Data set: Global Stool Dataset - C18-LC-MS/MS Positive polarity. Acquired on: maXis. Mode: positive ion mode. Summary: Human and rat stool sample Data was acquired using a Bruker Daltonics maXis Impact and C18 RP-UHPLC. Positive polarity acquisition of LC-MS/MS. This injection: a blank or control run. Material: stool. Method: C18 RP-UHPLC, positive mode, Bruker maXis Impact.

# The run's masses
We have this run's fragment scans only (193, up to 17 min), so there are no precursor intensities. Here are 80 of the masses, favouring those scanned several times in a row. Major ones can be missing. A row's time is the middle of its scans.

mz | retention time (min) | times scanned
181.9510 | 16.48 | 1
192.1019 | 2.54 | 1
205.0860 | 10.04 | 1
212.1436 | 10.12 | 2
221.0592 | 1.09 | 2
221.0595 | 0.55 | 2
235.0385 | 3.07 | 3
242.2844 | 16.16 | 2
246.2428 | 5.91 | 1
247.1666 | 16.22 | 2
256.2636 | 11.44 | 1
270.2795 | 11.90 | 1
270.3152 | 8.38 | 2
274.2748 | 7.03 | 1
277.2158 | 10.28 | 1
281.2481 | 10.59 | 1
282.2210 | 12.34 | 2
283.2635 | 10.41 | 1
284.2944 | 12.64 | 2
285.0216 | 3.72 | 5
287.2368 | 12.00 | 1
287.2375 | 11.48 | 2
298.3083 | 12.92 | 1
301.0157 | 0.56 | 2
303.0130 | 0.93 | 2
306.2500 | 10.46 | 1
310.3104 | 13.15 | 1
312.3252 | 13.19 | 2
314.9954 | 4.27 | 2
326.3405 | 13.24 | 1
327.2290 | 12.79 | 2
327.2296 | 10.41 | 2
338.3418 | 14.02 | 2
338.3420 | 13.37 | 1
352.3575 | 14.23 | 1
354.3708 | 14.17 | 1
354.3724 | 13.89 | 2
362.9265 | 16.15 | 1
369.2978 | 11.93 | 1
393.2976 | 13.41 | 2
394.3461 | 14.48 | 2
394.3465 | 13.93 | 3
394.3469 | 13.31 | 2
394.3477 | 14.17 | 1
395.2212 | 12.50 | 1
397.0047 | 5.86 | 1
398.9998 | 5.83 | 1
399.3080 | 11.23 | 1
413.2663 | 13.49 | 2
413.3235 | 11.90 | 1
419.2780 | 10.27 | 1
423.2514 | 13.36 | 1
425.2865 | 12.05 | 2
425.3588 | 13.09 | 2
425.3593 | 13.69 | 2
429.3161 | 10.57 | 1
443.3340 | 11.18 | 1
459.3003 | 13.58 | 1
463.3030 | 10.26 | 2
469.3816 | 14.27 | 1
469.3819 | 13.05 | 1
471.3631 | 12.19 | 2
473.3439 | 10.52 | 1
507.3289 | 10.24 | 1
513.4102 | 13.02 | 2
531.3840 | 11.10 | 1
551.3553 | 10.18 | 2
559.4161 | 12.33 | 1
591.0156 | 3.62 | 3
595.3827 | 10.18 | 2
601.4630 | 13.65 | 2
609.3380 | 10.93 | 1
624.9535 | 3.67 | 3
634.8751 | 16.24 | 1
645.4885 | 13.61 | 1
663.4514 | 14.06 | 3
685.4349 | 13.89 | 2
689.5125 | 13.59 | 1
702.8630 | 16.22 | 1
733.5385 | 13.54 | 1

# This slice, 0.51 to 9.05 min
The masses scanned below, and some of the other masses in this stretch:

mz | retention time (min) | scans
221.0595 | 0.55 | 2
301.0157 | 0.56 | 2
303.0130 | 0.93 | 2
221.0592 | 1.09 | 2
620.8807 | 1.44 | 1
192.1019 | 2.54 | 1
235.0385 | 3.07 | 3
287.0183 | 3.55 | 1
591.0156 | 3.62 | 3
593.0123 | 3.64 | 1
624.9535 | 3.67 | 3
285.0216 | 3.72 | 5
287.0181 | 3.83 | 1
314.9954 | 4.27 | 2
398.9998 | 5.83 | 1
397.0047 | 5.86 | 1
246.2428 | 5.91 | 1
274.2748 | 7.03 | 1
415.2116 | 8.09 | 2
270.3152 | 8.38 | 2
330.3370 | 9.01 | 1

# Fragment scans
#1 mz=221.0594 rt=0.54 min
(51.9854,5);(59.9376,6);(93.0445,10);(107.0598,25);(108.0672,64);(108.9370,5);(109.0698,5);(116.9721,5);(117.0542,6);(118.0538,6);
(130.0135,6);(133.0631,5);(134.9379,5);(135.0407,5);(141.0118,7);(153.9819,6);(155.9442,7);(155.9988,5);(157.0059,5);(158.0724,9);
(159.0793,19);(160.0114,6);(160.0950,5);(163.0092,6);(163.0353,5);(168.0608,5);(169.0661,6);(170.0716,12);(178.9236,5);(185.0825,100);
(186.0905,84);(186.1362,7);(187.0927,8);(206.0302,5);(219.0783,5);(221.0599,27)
Likely formula C10H9ClN4 ([M+H]+, ion C10H10ClN4+). A better scan would help confirm this. Confidence 0.75.
Candidates for C10H9ClN4 [M+H]+, with the chance of each:
- 16% 4-N-(6-chloropyridazin-3-yl)benzene-1,4-diamine, Nc1ccc(Nc2ccc(Cl)nn2)cc1
- 84% not listed
Assigned peaks:
- 93.0445 = C5H5N2+
- 107.0598 = C6H7N2+
- 170.0716 = C10H8N3+
- 185.0825 = C10H9N4+
- 221.0599 = precursor

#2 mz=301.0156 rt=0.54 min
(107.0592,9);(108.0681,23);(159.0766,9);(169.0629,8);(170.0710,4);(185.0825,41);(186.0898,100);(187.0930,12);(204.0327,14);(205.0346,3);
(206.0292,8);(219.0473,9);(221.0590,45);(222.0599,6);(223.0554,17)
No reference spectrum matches. Candidate ion formulas, none certain: C10H10ClN4O3S+ 0.10. Neutral losses: SO3 to 221.0590.

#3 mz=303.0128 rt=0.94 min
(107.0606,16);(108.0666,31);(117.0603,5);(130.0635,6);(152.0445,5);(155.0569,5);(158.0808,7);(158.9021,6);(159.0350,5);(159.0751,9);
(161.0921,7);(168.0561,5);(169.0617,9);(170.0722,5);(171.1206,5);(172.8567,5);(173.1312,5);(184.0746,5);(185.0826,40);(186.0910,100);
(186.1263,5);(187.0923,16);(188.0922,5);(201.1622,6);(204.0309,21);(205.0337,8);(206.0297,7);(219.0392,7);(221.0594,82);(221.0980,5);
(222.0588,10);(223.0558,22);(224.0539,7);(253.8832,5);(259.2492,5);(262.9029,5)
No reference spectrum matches. Candidate ion formulas, none certain: C10H12ClN4OS2+ 0.13; C12H13Cl2N2OS+ 0.09. Neutral losses: SO3 to 223.0558.

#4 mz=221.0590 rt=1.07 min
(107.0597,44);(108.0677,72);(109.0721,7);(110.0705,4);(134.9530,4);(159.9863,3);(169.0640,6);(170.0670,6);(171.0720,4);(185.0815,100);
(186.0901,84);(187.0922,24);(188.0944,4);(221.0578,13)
Likely formula C10H9ClN4 ([M+H]+, ion C10H10ClN4+). Confidence 0.93.
Candidates for C10H9ClN4 [M+H]+, with the chance of each:
- 28% 4-N-(6-chloropyridazin-3-yl)benzene-1,4-diamine, Nc1ccc(Nc2ccc(Cl)nn2)cc1
- 4% 4-N-(5-chloropyrimidin-2-yl)benzene-1,4-diamine, Nc1ccc(Nc2ncc(Cl)cn2)cc1
- 3% Nc1ccc(Nc2nccc(Cl)n2)cc1 (in silico)
- 65% not listed
Assigned peaks:
- 107.0597 = C6H7N2+
- 185.0815 = C10H9N4+
- 221.0578 = precursor

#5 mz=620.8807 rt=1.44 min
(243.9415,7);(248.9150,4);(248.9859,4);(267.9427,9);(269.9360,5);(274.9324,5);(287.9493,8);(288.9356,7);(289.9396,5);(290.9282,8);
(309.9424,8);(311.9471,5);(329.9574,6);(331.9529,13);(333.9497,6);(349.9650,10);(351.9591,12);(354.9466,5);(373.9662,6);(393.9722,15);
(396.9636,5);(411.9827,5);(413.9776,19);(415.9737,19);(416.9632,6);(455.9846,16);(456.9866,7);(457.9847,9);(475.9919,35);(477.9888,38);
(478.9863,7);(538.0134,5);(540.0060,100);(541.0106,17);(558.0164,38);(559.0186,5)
Likely inorganic or metal-containing ion. Confidence 0.80.

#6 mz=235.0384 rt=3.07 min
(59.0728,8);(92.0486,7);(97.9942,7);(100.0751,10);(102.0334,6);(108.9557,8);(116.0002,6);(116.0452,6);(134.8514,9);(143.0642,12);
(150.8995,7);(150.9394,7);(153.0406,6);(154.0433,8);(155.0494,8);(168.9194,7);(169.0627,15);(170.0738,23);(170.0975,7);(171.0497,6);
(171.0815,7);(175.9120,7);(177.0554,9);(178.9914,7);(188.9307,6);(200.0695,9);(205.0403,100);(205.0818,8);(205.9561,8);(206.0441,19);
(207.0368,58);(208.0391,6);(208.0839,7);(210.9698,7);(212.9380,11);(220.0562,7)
Best ion formula, uncertain: C10H8ClN4O+.

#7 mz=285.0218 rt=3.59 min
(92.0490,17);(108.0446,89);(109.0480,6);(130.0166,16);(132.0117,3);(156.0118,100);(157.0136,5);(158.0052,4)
[M+H]+ of C10H9ClN4O2S: Sulfachloropyridazine, Nc1ccc(S(=O)(=O)Nc2ccc(Cl)nn2)cc1. Confidence 0.91. Likely class: Benzene and substituted derivatives.
Candidates for C10H9ClN4O2S [M+H]+, with the chance of each:
- 91% Sulfachloropyridazine, Nc1ccc(S(=O)(=O)Nc2ccc(Cl)nn2)cc1
- 4% Sulfaclozine, Nc1ccc(S(=O)(=O)Nc2cncc(Cl)n2)cc1
- 5% not listed
Assigned peaks:
- 92.0490 = C6H6N+
- 108.0446 = C6H6NO+
- 130.0166 = C4H5ClN3+
- 156.0118 = C6H6NO2S+

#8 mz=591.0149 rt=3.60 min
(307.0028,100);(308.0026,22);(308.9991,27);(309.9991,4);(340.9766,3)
Composition C20H18Cl2N8NaO4S2+; not identified further. Confidence 0.97.

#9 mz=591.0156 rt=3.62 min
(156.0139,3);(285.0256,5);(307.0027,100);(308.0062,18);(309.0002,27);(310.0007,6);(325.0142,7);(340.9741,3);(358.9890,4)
Composition C20H18Cl2N8NaO4S2+; not identified further. Confidence 0.97.

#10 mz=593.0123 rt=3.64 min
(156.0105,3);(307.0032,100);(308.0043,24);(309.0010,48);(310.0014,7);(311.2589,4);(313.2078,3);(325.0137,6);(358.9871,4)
Best ion formula, uncertain: C20H18Cl2N8NaO4S2+. The selected precursor is its M+2 isotope peak. Confidence 0.62.

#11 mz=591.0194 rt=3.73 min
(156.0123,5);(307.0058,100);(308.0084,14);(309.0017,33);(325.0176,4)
Composition C20H18Cl2N8NaO4S2+; not identified further. Confidence 0.97.

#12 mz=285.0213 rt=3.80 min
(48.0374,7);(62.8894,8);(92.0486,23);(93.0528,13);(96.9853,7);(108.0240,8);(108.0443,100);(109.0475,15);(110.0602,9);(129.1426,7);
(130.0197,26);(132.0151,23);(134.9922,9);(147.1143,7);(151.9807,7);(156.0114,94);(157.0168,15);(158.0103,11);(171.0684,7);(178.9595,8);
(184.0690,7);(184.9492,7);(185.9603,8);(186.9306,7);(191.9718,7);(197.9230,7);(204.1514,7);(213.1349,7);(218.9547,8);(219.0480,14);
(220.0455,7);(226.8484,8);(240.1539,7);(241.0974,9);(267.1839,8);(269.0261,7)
[M+H]+ of C10H9ClN4O2S; best candidate, uncertain: Sulfaclozine, Nc1ccc(S(=O)(=O)Nc2cncc(Cl)n2)cc1. Confidence 0.58.
Candidates for C10H9ClN4O2S [M+H]+, with the chance of each:
- 58% Sulfaclozine, Nc1ccc(S(=O)(=O)Nc2cncc(Cl)n2)cc1
- 23% Sulfachloropyridazine, Nc1ccc(S(=O)(=O)Nc2ccc(Cl)nn2)cc1
- 19% not listed
Assigned peaks:
- 92.0486 = C6H6N+
- 96.9853 = C3HN2S+
- 108.0443 = C6H6NO+
- 110.0602 = C6H8NO+
- 156.0114 = C6H6NO2S+
- 158.0103 = C5H5ClN3O+

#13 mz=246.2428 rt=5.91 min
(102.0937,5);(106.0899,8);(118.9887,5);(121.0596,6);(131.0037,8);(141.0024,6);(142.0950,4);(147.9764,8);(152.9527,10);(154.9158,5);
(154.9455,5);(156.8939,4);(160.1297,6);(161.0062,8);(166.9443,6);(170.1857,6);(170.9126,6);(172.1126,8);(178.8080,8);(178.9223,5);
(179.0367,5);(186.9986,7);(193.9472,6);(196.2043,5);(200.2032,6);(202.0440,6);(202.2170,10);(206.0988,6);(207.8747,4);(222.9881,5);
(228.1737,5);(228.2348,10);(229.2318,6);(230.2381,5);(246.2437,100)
Best ion formula, uncertain: C14H32NO2+.

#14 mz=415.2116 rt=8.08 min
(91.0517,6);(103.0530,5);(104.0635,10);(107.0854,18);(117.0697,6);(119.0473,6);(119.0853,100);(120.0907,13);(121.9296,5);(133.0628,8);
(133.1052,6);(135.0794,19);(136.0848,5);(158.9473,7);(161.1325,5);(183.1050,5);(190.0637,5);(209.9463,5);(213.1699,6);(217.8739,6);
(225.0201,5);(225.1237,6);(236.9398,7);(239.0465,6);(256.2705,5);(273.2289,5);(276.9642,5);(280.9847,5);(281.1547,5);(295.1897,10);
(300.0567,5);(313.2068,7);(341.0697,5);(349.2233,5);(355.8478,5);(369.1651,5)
Composition C24H31O6+; not identified further. A better scan would help confirm this. Confidence 0.96.
Candidates for C24H32O7 [M+H-H2O]+, with the chance of each:
- 14% COCC(Cc1ccc(OC)c(OC)c1)C(COC)Cc1cc(OC)c2c(c1)OCO2
- 86% not listed
Assigned peaks:
- 103.0530 = C8H7+
- 107.0854 = C8H11+
- 117.0697 = C9H9+
- 119.0853 = C9H11+
- 135.0794 = C9H11O+
- 161.1325 = C12H17+
- 281.1547 = C19H21O2+
- 295.1897 = C17H27O4+

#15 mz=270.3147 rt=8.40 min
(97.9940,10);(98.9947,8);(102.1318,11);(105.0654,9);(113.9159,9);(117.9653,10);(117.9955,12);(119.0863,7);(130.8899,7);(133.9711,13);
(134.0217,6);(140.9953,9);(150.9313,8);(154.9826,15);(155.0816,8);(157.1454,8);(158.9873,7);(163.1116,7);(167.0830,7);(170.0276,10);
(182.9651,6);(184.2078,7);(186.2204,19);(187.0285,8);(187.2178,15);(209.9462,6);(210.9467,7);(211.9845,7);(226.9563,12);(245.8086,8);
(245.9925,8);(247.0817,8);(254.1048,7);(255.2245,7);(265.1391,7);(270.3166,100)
Best ion formula, uncertain: C18H40N+.

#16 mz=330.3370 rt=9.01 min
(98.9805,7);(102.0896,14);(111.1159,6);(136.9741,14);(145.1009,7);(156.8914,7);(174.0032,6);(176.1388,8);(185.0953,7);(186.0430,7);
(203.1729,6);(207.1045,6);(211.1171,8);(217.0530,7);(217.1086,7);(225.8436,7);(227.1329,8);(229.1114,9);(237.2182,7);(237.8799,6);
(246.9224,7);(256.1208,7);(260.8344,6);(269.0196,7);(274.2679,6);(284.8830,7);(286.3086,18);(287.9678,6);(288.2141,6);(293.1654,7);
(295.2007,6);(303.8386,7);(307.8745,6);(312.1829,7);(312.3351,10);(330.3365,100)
Best ion formula, uncertain: C20H44NO2+.

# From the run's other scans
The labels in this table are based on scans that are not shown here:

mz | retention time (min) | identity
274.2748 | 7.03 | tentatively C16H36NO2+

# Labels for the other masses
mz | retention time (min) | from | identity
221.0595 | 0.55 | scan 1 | probably C10H9ClN4 [M+H]+
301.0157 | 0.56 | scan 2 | unknown
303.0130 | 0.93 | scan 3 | unknown
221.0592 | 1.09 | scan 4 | probably C10H9ClN4 [M+H]+
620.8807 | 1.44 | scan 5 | probably an inorganic or metal-containing ion
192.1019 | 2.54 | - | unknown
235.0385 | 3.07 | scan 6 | tentatively C10H8ClN4O+
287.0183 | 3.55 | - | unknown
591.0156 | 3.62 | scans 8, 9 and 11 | C20H18Cl2N8NaO4S2+
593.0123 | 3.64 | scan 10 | perhaps an isotope peak of C20H18Cl2N8NaO4S2+
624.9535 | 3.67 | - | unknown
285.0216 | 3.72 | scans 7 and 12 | Sulfachloropyridazine, C10H9ClN4O2S [M+H]+, often an added standard
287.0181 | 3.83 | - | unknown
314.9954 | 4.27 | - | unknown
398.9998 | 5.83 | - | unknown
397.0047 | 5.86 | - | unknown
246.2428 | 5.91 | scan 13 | tentatively C14H32NO2+
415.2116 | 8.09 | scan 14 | probably C24H31O6+
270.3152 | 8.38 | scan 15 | tentatively C18H40N+
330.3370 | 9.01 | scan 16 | tentatively C20H44NO2+